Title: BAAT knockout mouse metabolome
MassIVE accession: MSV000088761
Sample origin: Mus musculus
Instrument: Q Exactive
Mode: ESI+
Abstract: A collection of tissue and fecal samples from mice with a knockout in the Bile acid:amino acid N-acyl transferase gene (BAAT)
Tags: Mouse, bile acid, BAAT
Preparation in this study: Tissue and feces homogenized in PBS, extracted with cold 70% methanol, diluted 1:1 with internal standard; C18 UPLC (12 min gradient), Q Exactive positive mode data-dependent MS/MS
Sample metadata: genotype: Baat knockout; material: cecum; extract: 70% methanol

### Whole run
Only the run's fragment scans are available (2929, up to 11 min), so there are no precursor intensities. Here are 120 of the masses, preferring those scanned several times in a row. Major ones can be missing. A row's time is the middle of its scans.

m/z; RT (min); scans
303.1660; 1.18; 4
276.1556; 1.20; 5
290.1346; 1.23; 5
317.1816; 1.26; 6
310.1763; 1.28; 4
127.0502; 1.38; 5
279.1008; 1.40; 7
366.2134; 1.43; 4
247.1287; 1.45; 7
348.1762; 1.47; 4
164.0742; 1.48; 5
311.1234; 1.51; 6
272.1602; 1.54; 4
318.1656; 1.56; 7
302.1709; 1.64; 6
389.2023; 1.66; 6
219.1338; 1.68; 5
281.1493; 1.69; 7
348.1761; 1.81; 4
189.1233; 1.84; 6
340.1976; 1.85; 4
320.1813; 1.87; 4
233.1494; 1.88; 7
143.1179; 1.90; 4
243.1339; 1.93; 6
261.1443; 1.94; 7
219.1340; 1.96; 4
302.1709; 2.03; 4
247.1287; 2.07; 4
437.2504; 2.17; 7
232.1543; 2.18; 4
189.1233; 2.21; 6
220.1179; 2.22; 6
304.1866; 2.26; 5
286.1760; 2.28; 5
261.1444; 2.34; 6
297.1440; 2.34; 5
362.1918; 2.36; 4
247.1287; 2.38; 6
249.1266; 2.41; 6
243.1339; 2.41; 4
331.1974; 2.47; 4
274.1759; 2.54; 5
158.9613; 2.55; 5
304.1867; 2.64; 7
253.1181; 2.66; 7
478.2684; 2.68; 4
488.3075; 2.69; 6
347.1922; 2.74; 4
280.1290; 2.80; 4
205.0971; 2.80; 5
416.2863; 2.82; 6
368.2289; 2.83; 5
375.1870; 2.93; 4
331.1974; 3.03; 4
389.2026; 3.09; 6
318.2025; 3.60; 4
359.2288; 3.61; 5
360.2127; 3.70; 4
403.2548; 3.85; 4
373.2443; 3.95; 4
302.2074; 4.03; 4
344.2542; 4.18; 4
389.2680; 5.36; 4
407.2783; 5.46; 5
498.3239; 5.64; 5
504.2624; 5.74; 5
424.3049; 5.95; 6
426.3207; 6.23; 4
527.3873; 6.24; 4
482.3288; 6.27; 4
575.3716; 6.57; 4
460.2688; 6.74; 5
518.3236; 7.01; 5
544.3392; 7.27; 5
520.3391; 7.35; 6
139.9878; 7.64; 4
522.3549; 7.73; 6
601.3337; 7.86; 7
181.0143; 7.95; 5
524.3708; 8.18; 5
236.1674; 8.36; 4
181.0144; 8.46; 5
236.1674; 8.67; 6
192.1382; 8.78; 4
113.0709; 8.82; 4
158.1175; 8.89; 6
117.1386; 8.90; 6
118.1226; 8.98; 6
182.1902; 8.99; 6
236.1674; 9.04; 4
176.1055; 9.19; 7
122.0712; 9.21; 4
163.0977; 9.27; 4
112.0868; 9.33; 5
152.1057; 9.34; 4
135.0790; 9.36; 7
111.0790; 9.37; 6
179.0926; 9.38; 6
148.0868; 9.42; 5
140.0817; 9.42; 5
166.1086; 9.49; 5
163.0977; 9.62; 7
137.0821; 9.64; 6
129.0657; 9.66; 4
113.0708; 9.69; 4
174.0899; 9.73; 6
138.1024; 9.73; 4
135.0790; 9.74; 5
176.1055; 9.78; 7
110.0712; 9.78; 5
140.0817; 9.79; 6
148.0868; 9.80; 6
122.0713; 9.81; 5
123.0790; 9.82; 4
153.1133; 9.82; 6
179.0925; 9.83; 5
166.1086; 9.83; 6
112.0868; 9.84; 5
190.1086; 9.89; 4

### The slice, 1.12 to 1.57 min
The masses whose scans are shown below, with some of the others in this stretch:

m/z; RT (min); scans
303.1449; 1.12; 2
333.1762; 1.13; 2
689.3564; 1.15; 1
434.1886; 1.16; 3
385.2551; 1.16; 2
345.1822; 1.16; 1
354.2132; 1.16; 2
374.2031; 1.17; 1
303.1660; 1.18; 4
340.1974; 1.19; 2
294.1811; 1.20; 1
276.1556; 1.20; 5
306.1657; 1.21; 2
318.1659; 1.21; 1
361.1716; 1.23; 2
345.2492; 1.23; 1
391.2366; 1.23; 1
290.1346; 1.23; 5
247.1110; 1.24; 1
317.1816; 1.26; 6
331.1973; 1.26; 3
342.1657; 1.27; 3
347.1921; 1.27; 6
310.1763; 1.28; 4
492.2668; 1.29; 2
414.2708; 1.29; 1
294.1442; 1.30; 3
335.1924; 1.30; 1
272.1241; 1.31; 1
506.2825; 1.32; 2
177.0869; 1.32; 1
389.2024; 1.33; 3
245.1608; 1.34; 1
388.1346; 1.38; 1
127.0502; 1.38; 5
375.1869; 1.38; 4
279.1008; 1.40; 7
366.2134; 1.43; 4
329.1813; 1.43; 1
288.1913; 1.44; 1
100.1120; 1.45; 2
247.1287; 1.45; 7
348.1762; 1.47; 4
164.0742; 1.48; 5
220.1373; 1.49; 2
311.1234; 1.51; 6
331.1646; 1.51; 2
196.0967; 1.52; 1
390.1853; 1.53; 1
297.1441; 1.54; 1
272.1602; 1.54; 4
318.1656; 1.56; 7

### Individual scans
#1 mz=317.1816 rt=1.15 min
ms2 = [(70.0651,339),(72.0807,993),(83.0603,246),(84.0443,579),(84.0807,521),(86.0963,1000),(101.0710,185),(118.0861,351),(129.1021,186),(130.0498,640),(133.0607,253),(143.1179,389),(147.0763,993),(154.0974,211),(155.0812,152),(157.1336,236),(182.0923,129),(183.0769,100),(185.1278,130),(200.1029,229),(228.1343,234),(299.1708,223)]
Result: Likely formula C13H24N4O5 ([M+H]+, ion C13H25N4O5+). Confidence 0.97.
Chance of each structure for C13H24N4O5 [M+H]+:
  Gly-Ile-Gln, CCC(C)C(NC(=O)CN)C(=O)NC(CCC(N)=O)C(=O)O (0.09)
  Gly-Leu-Gln, CC(C)CC(NC(=O)CN)C(=O)NC(CCC(N)=O)C(=O)O (0.05)
  Leu-Ala-Asn, CC(C)CC(N)C(=O)NC(C)C(=O)NC(CC(N)=O)C(=O)O (0.04)
  other (0.82)
Fragment ions:
  m/z 70.0651 C4H8N+
  m/z 72.0807 C4H10N+
  m/z 83.0603 C4H7N2+
  m/z 84.0443 C4H6NO+
  m/z 84.0807 C5H10N+
  m/z 86.0963 C5H12N+
  m/z 101.0710 C4H9N2O+
  m/z 118.0861 C5H12NO2+
  m/z 129.1021 C6H13N2O+
  m/z 130.0498 C5H8NO3+
  m/z 133.0607 C4H9N2O3+
  m/z 143.1179 C7H15N2O+
  m/z 147.0763 C5H11N2O3+
  m/z 154.0974 C7H12N3O+
  m/z 155.0812 C7H11N2O2+
  m/z 157.1336 C8H17N2O+
  m/z 182.0923 C8H12N3O2+
  m/z 183.0769 C8H11N2O3+
  m/z 185.1278 C9H17N2O2+
  m/z 200.1029 C8H14N3O3+
  m/z 228.1343 C10H18N3O3+ loss of C3H7NO2
  m/z 299.1708 C13H23N4O4+ loss of H2O

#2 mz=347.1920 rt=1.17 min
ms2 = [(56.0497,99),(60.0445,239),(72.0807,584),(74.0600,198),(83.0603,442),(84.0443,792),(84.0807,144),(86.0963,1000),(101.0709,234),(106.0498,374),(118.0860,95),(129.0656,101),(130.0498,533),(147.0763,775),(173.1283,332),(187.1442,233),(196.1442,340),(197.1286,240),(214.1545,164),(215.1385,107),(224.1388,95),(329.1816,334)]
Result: Likely formula C14H26N4O6 ([M+H]+, ion C14H27N4O6+). Confidence 0.96. Likely class: Polypeptides.
Chance of each structure for C14H26N4O6 [M+H]+:
  Leu-Ser-Gln, CC(C)CC(N)C(=O)NC(CO)C(=O)NC(CCC(N)=O)C(=O)O (0.08)
  Ser-Leu-Gln, CC(C)CC(NC(=O)C(N)CO)C(=O)NC(CCC(N)=O)C(=O)O (0.06)
  other (0.86)
Fragment ions:
  m/z 56.0497 C3H6N+
  m/z 60.0445 C2H6NO+
  m/z 72.0807 C4H10N+
  m/z 74.0600 C3H8NO+
  m/z 83.0603 C4H7N2+
  m/z 84.0443 C4H6NO+
  m/z 84.0807 C5H10N+
  m/z 86.0963 C5H12N+
  m/z 101.0709 C4H9N2O+
  m/z 106.0498 C3H8NO3+
  m/z 118.0860 C5H12NO2+
  m/z 129.0656 C5H9N2O2+
  m/z 130.0498 C5H8NO3+
  m/z 147.0763 C5H11N2O3+
  m/z 173.1283 C8H17N2O2+
  m/z 187.1442 C9H19N2O2+
  m/z 196.1442 C10H18N3O+
  m/z 197.1286 C10H17N2O2+
  m/z 214.1545 C10H20N3O2+
  m/z 215.1385 C10H19N2O3+
  m/z 224.1388 C11H18N3O2+
  m/z 329.1816 C14H25N4O5+ loss of H2O

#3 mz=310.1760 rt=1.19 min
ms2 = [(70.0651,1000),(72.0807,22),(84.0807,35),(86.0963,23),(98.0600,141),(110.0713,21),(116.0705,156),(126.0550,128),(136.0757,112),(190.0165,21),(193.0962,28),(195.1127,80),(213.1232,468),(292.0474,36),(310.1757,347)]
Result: [M+H]+ of C15H23N3O4; probably Pro-Pro-Pro, O=C(O)C1CCCN1C(=O)C1CCCN1C(=O)C1CCCN1 or a near isomer. Confidence 0.78. Likely class: Polypeptides.
Fragment ions:
  m/z 70.0651 C4H8N+
  m/z 98.0600 C5H8NO+
  m/z 116.0705 C5H10NO2+
  m/z 126.0550 C6H8NO2+
  m/z 136.0757 C8H10NO+
  m/z 195.1127 C10H15N2O2+
  m/z 213.1232 C10H17N2O3+ loss of C5H7NO
  m/z 310.1757 C15H24N3O4+ precursor

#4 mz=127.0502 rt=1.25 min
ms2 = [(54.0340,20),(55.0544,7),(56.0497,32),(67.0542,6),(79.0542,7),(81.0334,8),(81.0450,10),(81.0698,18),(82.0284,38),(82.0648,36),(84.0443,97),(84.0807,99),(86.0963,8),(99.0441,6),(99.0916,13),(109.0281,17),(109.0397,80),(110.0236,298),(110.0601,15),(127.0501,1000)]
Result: Likely Thymine, Cc1cnc(O)nc1O (C5H6N2O2, [M+H]+). Confidence 0.86. Likely class: Diazines.
Chance of each structure for C5H6N2O2 [M+H]+:
  Thymine, Cc1cnc(O)nc1O (0.86)
  other (0.14)
Fragment ions:
  m/z 54.0340 C3H4N+ loss of C2H3NO2
  m/z 56.0497 C3H6N+ loss of C2HNO2
  m/z 82.0284 C4H4NO+ loss of CH3NO
  m/z 84.0443 C4H6NO+ loss of HNCO
  m/z 109.0397 C5H5N2O+ loss of H2O
  m/z 110.0236 C5H4NO2+ loss of NH3
  m/z 127.0501 C5H7N2O2+ precursor

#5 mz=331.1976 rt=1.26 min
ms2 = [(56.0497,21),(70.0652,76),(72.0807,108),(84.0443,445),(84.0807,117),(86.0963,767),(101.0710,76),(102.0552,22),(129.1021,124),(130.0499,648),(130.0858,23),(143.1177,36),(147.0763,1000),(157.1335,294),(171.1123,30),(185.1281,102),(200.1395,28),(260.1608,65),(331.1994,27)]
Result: Tentatively Ile-Ala-Gln, CCC(C)C(N)C(=O)NC(C)C(=O)NC(CCC(N)=O)C(=O)O or a related isomer (C14H26N4O5, [M+H]+). Confidence 0.51. Likely class: Polypeptides.
Chance of each structure for C14H26N4O5 [M+H]+:
  Ile-Ala-Gln, CCC(C)C(N)C(=O)NC(C)C(=O)NC(CCC(N)=O)C(=O)O (0.38)
  other (0.62)
Fragment ions:
  m/z 70.0652 C4H8N+
  m/z 72.0807 C4H10N+
  m/z 84.0443 C4H6NO+
  m/z 84.0807 C5H10N+
  m/z 86.0963 C5H12N+
  m/z 101.0710 C4H9N2O+
  m/z 129.1021 C6H13N2O+
  m/z 130.0499 C5H8NO3+
  m/z 147.0763 C5H11N2O3+
  m/z 157.1335 C8H17N2O+
  m/z 185.1281 C9H17N2O2+
  m/z 260.1608 C11H22N3O4+ loss of C3H5NO
  m/z 331.1994 C14H27N4O5+ precursor

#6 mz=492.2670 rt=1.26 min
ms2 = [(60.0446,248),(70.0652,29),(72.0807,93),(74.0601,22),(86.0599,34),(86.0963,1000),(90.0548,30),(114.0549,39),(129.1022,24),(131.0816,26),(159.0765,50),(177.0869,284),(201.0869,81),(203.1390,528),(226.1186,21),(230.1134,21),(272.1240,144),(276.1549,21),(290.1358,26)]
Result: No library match. Formula: undetermined. Fragments with one fitting formula: 86.0963 C5H12N+, 72.0807 C4H10N+, 60.0446 C2H6NO+.

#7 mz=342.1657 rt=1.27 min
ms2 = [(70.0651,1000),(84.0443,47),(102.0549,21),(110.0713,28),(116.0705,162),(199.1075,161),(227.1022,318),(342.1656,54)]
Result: [M+H]+ of C15H23N3O6; probably Pro-Glu-Pro, O=C(O)CCC(NC(=O)C1CCCN1)C(=O)N1CCCC1C(=O)O or a near isomer. Confidence 0.73. Likely class: Polypeptides.
Fragment ions:
  m/z 70.0651 C4H8N+
  m/z 84.0443 C4H6NO+
  m/z 116.0705 C5H10NO2+
  m/z 199.1075 C9H15N2O3+
  m/z 227.1022 C10H15N2O4+
  m/z 342.1656 C15H24N3O6+ precursor

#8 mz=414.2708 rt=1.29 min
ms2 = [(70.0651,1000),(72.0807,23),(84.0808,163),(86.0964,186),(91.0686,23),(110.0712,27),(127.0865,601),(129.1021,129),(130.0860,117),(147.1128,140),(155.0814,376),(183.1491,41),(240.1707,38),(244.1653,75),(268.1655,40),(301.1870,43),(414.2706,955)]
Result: Likely formula C19H35N5O5 ([M+H]+, ion C19H36N5O5+). Confidence 1.00. Likely class: Polypeptides.
Chance of each structure for C19H35N5O5 [M+H]+:
  CC(C)CC(N)C(=O)NCC(=O)N1CCCC1C(=O)NC(CCCCN)C(=O)O (in silico) (0.11)
  CCC(C)C(N)C(=O)NCC(=O)N1CCCC1C(=O)NC(CCCCN)C(=O)O (in silico) (0.06)
  other (0.83)
Fragment ions:
  m/z 70.0651 C4H8N+
  m/z 84.0808 C5H10N+
  m/z 86.0964 C5H12N+
  m/z 127.0865 C6H11N2O+
  m/z 129.1021 C6H13N2O+
  m/z 130.0860 C6H12NO2+
  m/z 147.1128 C6H15N2O2+
  m/z 155.0814 C7H11N2O2+
  m/z 183.1491 C10H19N2O+
  m/z 244.1653 C11H22N3O3+
  m/z 268.1655 C13H22N3O3+
  m/z 301.1870 C13H25N4O4+
  m/z 414.2706 C19H36N5O5+ precursor

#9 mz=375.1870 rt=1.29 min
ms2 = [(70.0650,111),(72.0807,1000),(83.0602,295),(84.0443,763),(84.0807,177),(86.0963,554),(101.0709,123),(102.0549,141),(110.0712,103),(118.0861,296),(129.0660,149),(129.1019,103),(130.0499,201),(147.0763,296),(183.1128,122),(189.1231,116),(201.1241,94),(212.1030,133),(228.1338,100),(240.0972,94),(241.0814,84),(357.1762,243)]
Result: Tentatively Leu-Asp-Gln, CC(C)CC(N)C(=O)NC(CC(=O)O)C(=O)NC(CCC(N)=O)C(=O)O or a related isomer (C15H26N4O7, [M+H]+). Confidence 0.52. Likely class: Polypeptides.
Chance of each structure for C15H26N4O7 [M+H]+:
  Leu-Asp-Gln, CC(C)CC(N)C(=O)NC(CC(=O)O)C(=O)NC(CCC(N)=O)C(=O)O (0.16)
  other (0.84)
Fragment ions:
  m/z 70.0650 C4H8N+
  m/z 72.0807 C4H10N+
  m/z 83.0602 C4H7N2+
  m/z 84.0443 C4H6NO+
  m/z 84.0807 C5H10N+
  m/z 86.0963 C5H12N+
  m/z 101.0709 C4H9N2O+
  m/z 102.0549 C4H8NO2+
  m/z 110.0712 C5H8N3+
  m/z 118.0861 C5H12NO2+
  m/z 129.0660 C5H9N2O2+
  m/z 129.1019 C6H13N2O+
  m/z 130.0499 C5H8NO3+
  m/z 147.0763 C5H11N2O3+
  m/z 183.1128 C9H15N2O2+
  m/z 189.1231 C8H17N2O3+
  m/z 201.1241 C9H17N2O3+
  m/z 212.1030 C9H14N3O3+
  m/z 228.1338 C10H18N3O3+
  m/z 240.0972 C10H14N3O4+
  m/z 241.0814 C10H13N2O5+
  m/z 357.1762 C15H25N4O6+ loss of H2O

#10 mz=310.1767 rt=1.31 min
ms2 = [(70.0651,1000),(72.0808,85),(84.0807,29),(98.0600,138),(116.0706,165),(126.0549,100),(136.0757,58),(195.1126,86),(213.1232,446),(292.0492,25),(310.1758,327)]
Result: [M+H]+ of C15H23N3O4; probably Pro-Pro-Pro, O=C(O)C1CCCN1C(=O)C1CCCN1C(=O)C1CCCN1 or a near isomer. Confidence 0.79. Likely class: Polypeptides.
Fragment ions:
  m/z 70.0651 C4H8N+
  m/z 72.0808 C4H10N+
  m/z 98.0600 C5H8NO+
  m/z 116.0706 C5H10NO2+
  m/z 126.0549 C6H8NO2+
  m/z 136.0757 C8H10NO+
  m/z 195.1126 C10H15N2O2+
  m/z 213.1232 C10H17N2O3+ loss of C5H7NO
  m/z 310.1758 C15H24N3O4+ precursor

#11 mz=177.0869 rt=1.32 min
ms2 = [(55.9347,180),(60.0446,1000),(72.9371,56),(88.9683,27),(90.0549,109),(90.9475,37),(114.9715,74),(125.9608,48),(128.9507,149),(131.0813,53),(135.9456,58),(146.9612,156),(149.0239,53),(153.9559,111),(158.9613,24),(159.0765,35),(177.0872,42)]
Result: Ion formula C6H13N2O4+; adduct and structure open. Confidence 0.99. Likely class: Carboxylic acids and derivatives. Possibly formed in the source.
Fragment ions:
  m/z 60.0446 C2H6NO+
  m/z 90.0549 C3H8NO2+ loss of C3H5NO2
  m/z 131.0813 C5H11N2O2+ loss of CH2O2
  m/z 177.0872 C6H13N2O4+ precursor

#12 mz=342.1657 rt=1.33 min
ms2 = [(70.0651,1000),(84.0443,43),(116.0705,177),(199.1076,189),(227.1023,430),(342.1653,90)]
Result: [M+H]+ of C15H23N3O6; probably Pro-Glu-Pro, O=C(O)CCC(NC(=O)C1CCCN1)C(=O)N1CCCC1C(=O)O or a near isomer. Confidence 0.73. Likely class: Polypeptides.
Fragment ions:
  m/z 70.0651 C4H8N+
  m/z 84.0443 C4H6NO+
  m/z 116.0705 C5H10NO2+
  m/z 199.1076 C9H15N2O3+
  m/z 227.1023 C10H15N2O4+
  m/z 342.1653 C15H24N3O6+ precursor

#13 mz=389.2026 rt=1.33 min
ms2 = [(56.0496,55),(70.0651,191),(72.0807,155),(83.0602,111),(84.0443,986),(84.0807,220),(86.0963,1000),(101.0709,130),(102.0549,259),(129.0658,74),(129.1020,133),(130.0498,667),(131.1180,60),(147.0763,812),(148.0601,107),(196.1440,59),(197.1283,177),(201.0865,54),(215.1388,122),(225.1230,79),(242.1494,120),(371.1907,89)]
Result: Tentatively Leu-Glu-Gln, CC(C)CC(N)C(=O)NC(CCC(=O)O)C(=O)NC(CCC(N)=O)C(=O)O or a related isomer (C16H28N4O7, [M+H]+). Confidence 0.51.
Chance of each structure for C16H28N4O7 [M+H]+:
  Leu-Glu-Gln, CC(C)CC(N)C(=O)NC(CCC(=O)O)C(=O)NC(CCC(N)=O)C(=O)O (0.07)
  Glu-Ile-Gln, CCC(C)C(NC(=O)C(N)CCC(=O)O)C(=O)NC(CCC(N)=O)C(=O)O (0.03)
  other (0.90)
Fragment ions:
  m/z 56.0496 C3H6N+
  m/z 70.0651 C4H8N+
  m/z 72.0807 C4H10N+
  m/z 83.0602 C4H7N2+
  m/z 84.0443 C4H6NO+
  m/z 84.0807 C5H10N+
  m/z 86.0963 C5H12N+
  m/z 101.0709 C4H9N2O+
  m/z 102.0549 C4H8NO2+
  m/z 129.0658 C5H9N2O2+
  m/z 129.1020 C6H13N2O+
  m/z 130.0498 C5H8NO3+
  m/z 131.1180 C6H15N2O+
  m/z 147.0763 C5H11N2O3+
  m/z 148.0601 C5H10NO4+
  m/z 196.1440 C10H18N3O+
  m/z 197.1283 C10H17N2O2+
  m/z 201.0865 C8H13N2O4+
  m/z 215.1388 C10H19N2O3+
  m/z 225.1230 C11H17N2O3+
  m/z 242.1494 C11H20N3O3+

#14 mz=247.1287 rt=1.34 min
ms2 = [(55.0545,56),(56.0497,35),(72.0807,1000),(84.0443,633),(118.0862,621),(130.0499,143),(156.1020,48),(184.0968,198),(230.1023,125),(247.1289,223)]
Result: Likely gamma-glutamylvaline, CC(C)C(NC(=O)CCC(N)C(=O)O)C(=O)O (C10H18N2O5, [M+H]+). Confidence 0.71. Likely class: Carboxylic acids and derivatives.
Chance of each structure for C10H18N2O5 [M+H]+:
  gamma-glutamylvaline, CC(C)C(NC(=O)CCC(N)C(=O)O)C(=O)O (0.71)
  2-amino-5-[[(1S)-1-carboxybutyl]amino]-5-oxopentanoic acid, CCCC(NC(=O)CCC(N)C(=O)O)C(=O)O (0.04)
  other (0.25)
Fragment ions:
  m/z 55.0545 C4H7+
  m/z 72.0807 C4H10N+ valine immonium
  m/z 84.0443 C4H6NO+
  m/z 118.0862 C5H12NO2+ (*NC(C(=O)O)C(C)C)
  m/z 130.0499 C5H8NO3+ (*C(=O)CCC(N)C(=O)O)
  m/z 156.1020 C8H14NO2+ loss of C2H5NO3
  m/z 184.0968 C9H14NO3+ loss of CH5NO2
  m/z 230.1023 C10H16NO5+ loss of NH3
  m/z 247.1289 C10H19N2O5+ precursor

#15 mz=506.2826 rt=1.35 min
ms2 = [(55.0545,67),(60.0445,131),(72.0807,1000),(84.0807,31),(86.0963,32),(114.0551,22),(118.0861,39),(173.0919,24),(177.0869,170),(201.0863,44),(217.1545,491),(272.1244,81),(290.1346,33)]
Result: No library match. Formula: undetermined. Fragments with one fitting formula: 72.0807 C4H10N+, 60.0445 C2H6NO+, 55.0545 C4H7+.

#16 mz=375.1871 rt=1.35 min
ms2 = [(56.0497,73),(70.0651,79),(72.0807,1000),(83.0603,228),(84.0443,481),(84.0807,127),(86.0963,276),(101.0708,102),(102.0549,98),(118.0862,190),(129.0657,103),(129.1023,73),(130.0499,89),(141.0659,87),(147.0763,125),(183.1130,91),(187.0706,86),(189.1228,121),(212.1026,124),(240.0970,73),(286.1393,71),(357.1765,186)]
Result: Tentatively Leu-Asp-Gln, CC(C)CC(N)C(=O)NC(CC(=O)O)C(=O)NC(CCC(N)=O)C(=O)O or a related isomer (C15H26N4O7, [M+H]+). Confidence 0.52. Likely class: Polypeptides.
Chance of each structure for C15H26N4O7 [M+H]+:
  Leu-Asp-Gln, CC(C)CC(N)C(=O)NC(CC(=O)O)C(=O)NC(CCC(N)=O)C(=O)O (0.15)
  other (0.85)
Fragment ions:
  m/z 56.0497 C3H6N+
  m/z 70.0651 C4H8N+
  m/z 72.0807 C4H10N+
  m/z 83.0603 C4H7N2+
  m/z 84.0443 C4H6NO+
  m/z 84.0807 C5H10N+
  m/z 86.0963 C5H12N+
  m/z 101.0708 C4H9N2O+
  m/z 102.0549 C4H8NO2+
  m/z 118.0862 C5H12NO2+
  m/z 129.0657 C5H9N2O2+
  m/z 129.1023 C6H13N2O+
  m/z 130.0499 C5H8NO3+
  m/z 141.0659 C6H9N2O2+
  m/z 147.0763 C5H11N2O3+
  m/z 183.1130 C9H15N2O2+
  m/z 187.0706 C7H11N2O4+
  m/z 189.1228 C8H17N2O3+
  m/z 212.1026 C9H14N3O3+
  m/z 240.0970 C10H14N3O4+
  m/z 286.1393 C12H20N3O5+ loss of C3H7NO2
  m/z 357.1765 C15H25N4O6+ loss of H2O

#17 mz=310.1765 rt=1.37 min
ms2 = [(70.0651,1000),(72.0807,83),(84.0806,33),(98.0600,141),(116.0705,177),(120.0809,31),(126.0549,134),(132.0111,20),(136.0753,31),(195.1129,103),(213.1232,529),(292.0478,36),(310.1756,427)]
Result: [M+H]+ of C15H23N3O4; probably Pro-Pro-Pro, O=C(O)C1CCCN1C(=O)C1CCCN1C(=O)C1CCCN1 or a near isomer. Confidence 0.78. Likely class: Polypeptides.
Fragment ions:
  m/z 70.0651 C4H8N+
  m/z 72.0807 C4H10N+
  m/z 98.0600 C5H8NO+
  m/z 116.0705 C5H10NO2+
  m/z 126.0549 C6H8NO2+
  m/z 195.1129 C10H15N2O2+
  m/z 213.1232 C10H17N2O3+ loss of C5H7NO
  m/z 310.1756 C15H24N3O4+ precursor

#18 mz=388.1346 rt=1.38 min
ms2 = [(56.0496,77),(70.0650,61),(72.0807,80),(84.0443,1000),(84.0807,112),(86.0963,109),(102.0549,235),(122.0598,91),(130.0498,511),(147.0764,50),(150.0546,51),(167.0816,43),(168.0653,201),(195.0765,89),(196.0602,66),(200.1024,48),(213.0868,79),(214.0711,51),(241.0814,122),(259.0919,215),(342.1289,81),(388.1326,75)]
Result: Ion formula C15H22N3O9+; adduct and structure open. Confidence 0.93. Likely class: Carboxylic acids and derivatives.
Fragment ions:
  m/z 56.0496 C3H6N+
  m/z 70.0650 C4H8N+
  m/z 72.0807 C4H10N+
  m/z 84.0443 C4H6NO+
  m/z 84.0807 C5H10N+
  m/z 86.0963 C5H12N+
  m/z 102.0549 C4H8NO2+
  m/z 122.0598 C7H8NO+
  m/z 130.0498 C5H8NO3+
  m/z 147.0764 C5H11N2O3+
  m/z 150.0546 C8H8NO2+
  m/z 167.0816 C8H11N2O2+
  m/z 168.0653 C8H10NO3+
  m/z 195.0765 C9H11N2O3+
  m/z 196.0602 C9H10NO4+
  m/z 200.1024 C8H14N3O3+
  m/z 213.0868 C9H13N2O4+
  m/z 214.0711 C9H12NO5+
  m/z 241.0814 C10H13N2O5+
  m/z 259.0919 C10H15N2O6+
  m/z 342.1289 C14H20N3O7+ loss of CH2O2
  m/z 388.1326 C15H22N3O9+ precursor

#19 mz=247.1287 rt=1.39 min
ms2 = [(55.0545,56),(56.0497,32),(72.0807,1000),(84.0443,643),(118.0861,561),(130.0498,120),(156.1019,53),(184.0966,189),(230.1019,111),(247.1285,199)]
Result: Likely gamma-glutamylvaline, CC(C)C(NC(=O)CCC(N)C(=O)O)C(=O)O (C10H18N2O5, [M+H]+). Confidence 0.71. Likely class: Carboxylic acids and derivatives.
Chance of each structure for C10H18N2O5 [M+H]+:
  gamma-glutamylvaline, CC(C)C(NC(=O)CCC(N)C(=O)O)C(=O)O (0.71)
  2-amino-5-[[(1S)-1-carboxybutyl]amino]-5-oxopentanoic acid, CCCC(NC(=O)CCC(N)C(=O)O)C(=O)O (0.04)
  other (0.25)
Fragment ions:
  m/z 55.0545 C4H7+
  m/z 72.0807 C4H10N+ valine immonium
  m/z 84.0443 C4H6NO+
  m/z 118.0861 C5H12NO2+ (*NC(C(=O)O)C(C)C)
  m/z 130.0498 C5H8NO3+ (*C(=O)CCC(N)C(=O)O)
  m/z 156.1019 C8H14NO2+ loss of C2H5NO3
  m/z 184.0966 C9H14NO3+ loss of CH5NO2
  m/z 230.1019 C10H16NO5+ loss of NH3
  m/z 247.1285 C10H19N2O5+ precursor

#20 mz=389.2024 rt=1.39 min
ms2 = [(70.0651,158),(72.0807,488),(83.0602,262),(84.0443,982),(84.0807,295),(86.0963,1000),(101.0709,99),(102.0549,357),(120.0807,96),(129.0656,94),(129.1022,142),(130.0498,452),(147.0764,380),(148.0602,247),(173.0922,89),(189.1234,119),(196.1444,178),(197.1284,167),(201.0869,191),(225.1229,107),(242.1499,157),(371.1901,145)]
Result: Tentatively Leu-Glu-Gln, CC(C)CC(N)C(=O)NC(CCC(=O)O)C(=O)NC(CCC(N)=O)C(=O)O or a related isomer (C16H28N4O7, [M+H]+). Confidence 0.51.
Chance of each structure for C16H28N4O7 [M+H]+:
  Leu-Glu-Gln, CC(C)CC(N)C(=O)NC(CCC(=O)O)C(=O)NC(CCC(N)=O)C(=O)O (0.07)
  Glu-Ile-Gln, CCC(C)C(NC(=O)C(N)CCC(=O)O)C(=O)NC(CCC(N)=O)C(=O)O (0.03)
  other (0.90)
Fragment ions:
  m/z 70.0651 C4H8N+
  m/z 72.0807 C4H10N+
  m/z 83.0602 C4H7N2+
  m/z 84.0443 C4H6NO+
  m/z 84.0807 C5H10N+
  m/z 86.0963 C5H12N+
  m/z 101.0709 C4H9N2O+
  m/z 102.0549 C4H8NO2+
  m/z 120.0807 C8H10N+
  m/z 129.0656 C5H9N2O2+
  m/z 129.1022 C6H13N2O+
  m/z 130.0498 C5H8NO3+
  m/z 147.0764 C5H11N2O3+
  m/z 148.0602 C5H10NO4+
  m/z 173.0922 C7H13N2O3+
  m/z 189.1234 C8H17N2O3+
  m/z 196.1444 C10H18N3O+
  m/z 197.1284 C10H17N2O2+
  m/z 201.0869 C8H13N2O4+
  m/z 225.1229 C11H17N2O3+
  m/z 242.1499 C11H20N3O3+

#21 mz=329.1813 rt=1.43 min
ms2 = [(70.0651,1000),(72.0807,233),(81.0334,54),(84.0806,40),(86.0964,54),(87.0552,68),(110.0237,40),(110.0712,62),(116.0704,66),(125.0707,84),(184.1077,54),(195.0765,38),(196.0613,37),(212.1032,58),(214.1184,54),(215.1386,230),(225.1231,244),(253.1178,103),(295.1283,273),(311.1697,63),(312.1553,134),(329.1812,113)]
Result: Ion formula C14H25N4O5+; adduct and structure open. Confidence 1.00.
Fragment ions:
  m/z 70.0651 C4H8N+
  m/z 72.0807 C4H10N+
  m/z 81.0334 C5H5O+
  m/z 86.0964 C5H12N+
  m/z 87.0552 C3H7N2O+
  m/z 110.0237 C5H4NO2+
  m/z 110.0712 C5H8N3+
  m/z 116.0704 C5H10NO2+
  m/z 125.0707 C6H9N2O+
  m/z 184.1077 C8H14N3O2+
  m/z 212.1032 C9H14N3O3+
  m/z 214.1184 C9H16N3O3+
  m/z 215.1386 C10H19N2O3+
  m/z 225.1231 C11H17N2O3+
  m/z 253.1178 C12H17N2O4+ loss of C2H8N2O
  m/z 312.1553 C14H22N3O5+ loss of NH3
  m/z 329.1812 C14H25N4O5+ precursor

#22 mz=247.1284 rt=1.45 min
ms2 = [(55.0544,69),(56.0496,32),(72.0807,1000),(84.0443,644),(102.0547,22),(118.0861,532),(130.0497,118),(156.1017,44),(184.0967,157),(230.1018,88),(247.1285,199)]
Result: Likely gamma-glutamylvaline, CC(C)C(NC(=O)CCC(N)C(=O)O)C(=O)O (C10H18N2O5, [M+H]+). Confidence 0.71. Likely class: Carboxylic acids and derivatives.
Chance of each structure for C10H18N2O5 [M+H]+:
  gamma-glutamylvaline, CC(C)C(NC(=O)CCC(N)C(=O)O)C(=O)O (0.71)
  2-amino-5-[[(1S)-1-carboxybutyl]amino]-5-oxopentanoic acid, CCCC(NC(=O)CCC(N)C(=O)O)C(=O)O (0.04)
  other (0.25)
Fragment ions:
  m/z 55.0544 C4H7+
  m/z 72.0807 C4H10N+ valine immonium
  m/z 84.0443 C4H6NO+
  m/z 118.0861 C5H12NO2+ (*NC(C(=O)O)C(C)C)
  m/z 130.0497 C5H8NO3+ (*C(=O)CCC(N)C(=O)O)
  m/z 156.1017 C8H14NO2+ loss of C2H5NO3
  m/z 184.0967 C9H14NO3+ loss of CH5NO2
  m/z 230.1018 C10H16NO5+ loss of NH3
  m/z 247.1285 C10H19N2O5+ precursor

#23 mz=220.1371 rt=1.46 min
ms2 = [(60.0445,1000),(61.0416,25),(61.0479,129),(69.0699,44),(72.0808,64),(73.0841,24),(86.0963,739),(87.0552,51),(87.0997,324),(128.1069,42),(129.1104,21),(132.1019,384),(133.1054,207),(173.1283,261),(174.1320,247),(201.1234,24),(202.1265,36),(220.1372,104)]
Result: Best ion formula, uncertain: C10H22NO2S+. Confidence 0.53.
Chance of each structure for C10H21NO2S [M+H]+:
  CCCC(C)NC(CCSC)C(=O)O (0.26)
  other (0.74)
Fragment ions:
  m/z 60.0445 C2H6NO+
  m/z 69.0699 C5H9+
  m/z 72.0808 C4H10N+
  m/z 86.0963 C5H12N+
  m/z 128.1069 C7H14NO+ loss of C3H8OS
  m/z 132.1019 C6H14NO2+ loss of C4H8S
  m/z 133.1054 C7H17S+ loss of C3H5NO2
  m/z 220.1372 C10H22NO2S+ precursor

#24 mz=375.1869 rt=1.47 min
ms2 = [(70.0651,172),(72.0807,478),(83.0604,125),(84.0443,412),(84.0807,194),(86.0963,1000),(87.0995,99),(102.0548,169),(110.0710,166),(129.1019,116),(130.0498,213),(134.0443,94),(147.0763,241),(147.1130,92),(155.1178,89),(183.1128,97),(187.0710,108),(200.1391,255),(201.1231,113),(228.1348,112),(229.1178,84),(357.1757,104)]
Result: Tentatively Leu-Asn-Glu, CC(C)CC(N)C(=O)NC(CC(N)=O)C(=O)NC(CCC(=O)O)C(=O)O or a related isomer (C15H26N4O7, [M+H]+). Confidence 0.51. Likely class: Polypeptides.
Fragment ions:
  m/z 70.0651 C4H8N+
  m/z 72.0807 C4H10N+
  m/z 83.0604 C4H7N2+
  m/z 84.0443 C4H6NO+
  m/z 84.0807 C5H10N+
  m/z 86.0963 C5H12N+
  m/z 102.0548 C4H8NO2+
  m/z 110.0710 C5H8N3+
  m/z 129.1019 C6H13N2O+
  m/z 130.0498 C5H8NO3+
  m/z 134.0443 C4H8NO4+
  m/z 147.0763 C5H11N2O3+
  m/z 147.1130 C6H15N2O2+
  m/z 155.1178 C8H15N2O+
  m/z 183.1128 C9H15N2O2+
  m/z 187.0710 C7H11N2O4+
  m/z 200.1391 C9H18N3O2+
  m/z 201.1231 C9H17N2O3+
  m/z 228.1348 C10H18N3O3+
  m/z 229.1178 C10H17N2O4+
  m/z 357.1757 C15H25N4O6+ loss of H2O

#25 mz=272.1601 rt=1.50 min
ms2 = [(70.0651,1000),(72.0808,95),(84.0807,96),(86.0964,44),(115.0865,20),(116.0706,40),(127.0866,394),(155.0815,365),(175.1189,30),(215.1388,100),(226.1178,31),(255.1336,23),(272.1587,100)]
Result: Tentatively Gly-Pro-Val, CC(C)C(NC(=O)C1CCCN1C(=O)CN)C(=O)O or a related isomer (C12H21N3O4, [M+H]+). Confidence 0.67. Likely class: Polypeptides.
Fragment ions:
  m/z 70.0651 C4H8N+
  m/z 72.0808 C4H10N+
  m/z 84.0807 C5H10N+
  m/z 86.0964 C5H12N+
  m/z 127.0866 C6H11N2O+
  m/z 155.0815 C7H11N2O2+
  m/z 215.1388 C10H19N2O3+ loss of C2H3NO
  m/z 272.1587 C12H22N3O4+ precursor

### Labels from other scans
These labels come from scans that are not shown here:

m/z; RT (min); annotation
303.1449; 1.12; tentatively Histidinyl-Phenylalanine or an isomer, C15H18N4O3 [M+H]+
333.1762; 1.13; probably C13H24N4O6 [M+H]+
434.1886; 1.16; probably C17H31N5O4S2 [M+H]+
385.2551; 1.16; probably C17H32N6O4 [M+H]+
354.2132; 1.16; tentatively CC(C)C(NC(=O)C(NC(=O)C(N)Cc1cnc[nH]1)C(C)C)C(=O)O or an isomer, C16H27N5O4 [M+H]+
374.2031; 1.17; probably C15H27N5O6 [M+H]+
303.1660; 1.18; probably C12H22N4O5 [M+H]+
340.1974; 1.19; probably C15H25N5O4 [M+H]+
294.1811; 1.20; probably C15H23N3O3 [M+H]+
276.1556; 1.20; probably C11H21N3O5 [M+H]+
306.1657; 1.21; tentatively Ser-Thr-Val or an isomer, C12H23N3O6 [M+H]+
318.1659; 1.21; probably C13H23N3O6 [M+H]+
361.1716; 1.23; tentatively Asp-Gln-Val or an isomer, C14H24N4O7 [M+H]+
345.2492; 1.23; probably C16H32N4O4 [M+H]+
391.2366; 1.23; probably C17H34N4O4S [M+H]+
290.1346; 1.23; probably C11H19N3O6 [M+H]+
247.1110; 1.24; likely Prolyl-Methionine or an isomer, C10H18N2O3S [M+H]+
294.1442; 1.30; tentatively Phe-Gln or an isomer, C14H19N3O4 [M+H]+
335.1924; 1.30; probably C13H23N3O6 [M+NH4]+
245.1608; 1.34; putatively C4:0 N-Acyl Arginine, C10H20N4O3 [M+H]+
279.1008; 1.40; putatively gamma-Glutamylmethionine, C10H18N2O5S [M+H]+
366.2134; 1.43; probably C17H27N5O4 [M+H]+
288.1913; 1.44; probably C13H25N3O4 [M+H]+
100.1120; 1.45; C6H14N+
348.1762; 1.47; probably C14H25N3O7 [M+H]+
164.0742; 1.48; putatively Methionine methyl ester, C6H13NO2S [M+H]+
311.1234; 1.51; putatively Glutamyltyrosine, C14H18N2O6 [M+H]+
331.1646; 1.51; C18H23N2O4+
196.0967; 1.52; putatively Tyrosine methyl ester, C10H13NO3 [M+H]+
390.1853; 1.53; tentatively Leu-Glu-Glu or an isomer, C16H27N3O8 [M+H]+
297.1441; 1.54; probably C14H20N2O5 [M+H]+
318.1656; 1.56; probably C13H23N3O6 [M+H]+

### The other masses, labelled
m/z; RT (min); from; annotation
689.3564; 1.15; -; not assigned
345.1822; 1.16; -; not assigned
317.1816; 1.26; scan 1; probably C13H24N4O5 [M+H]+
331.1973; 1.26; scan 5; tentatively Ile-Ala-Gln or an isomer, C14H26N4O5 [M+H]+
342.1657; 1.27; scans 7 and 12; likely Pro-Glu-Pro or an isomer, C15H23N3O6 [M+H]+
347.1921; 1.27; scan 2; probably C14H26N4O6 [M+H]+
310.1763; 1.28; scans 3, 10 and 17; likely Pro-Pro-Pro or an isomer, C15H23N3O4 [M+H]+
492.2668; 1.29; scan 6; not assigned
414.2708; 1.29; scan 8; probably C19H35N5O5 [M+H]+
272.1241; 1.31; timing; probably [M+H-H2O]+ of the molecule that gives 290.1346 (C11H19N3O6)
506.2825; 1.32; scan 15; not assigned
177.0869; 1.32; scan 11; C6H13N2O4+
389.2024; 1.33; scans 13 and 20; tentatively Leu-Glu-Gln or an isomer, C16H28N4O7 [M+H]+
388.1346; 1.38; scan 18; C15H22N3O9+
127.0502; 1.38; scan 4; likely Thymine, C5H6N2O2 [M+H]+
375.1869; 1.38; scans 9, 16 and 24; tentatively Leu-Asp-Gln or an isomer, C15H26N4O7 [M+H]+
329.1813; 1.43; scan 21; C14H25N4O5+
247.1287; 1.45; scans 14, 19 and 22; likely gamma-glutamylvaline, C10H18N2O5 [M+H]+
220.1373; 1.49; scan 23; tentatively C10H22NO2S+
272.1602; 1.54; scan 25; tentatively Gly-Pro-Val or an isomer, C12H21N3O4 [M+H]+

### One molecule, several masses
- At 1.23 min, 2 masses probably come from one molecule, C11H19N3O6: 290.1346 [M+H]+ and 272.1241 [M+H-H2O]+.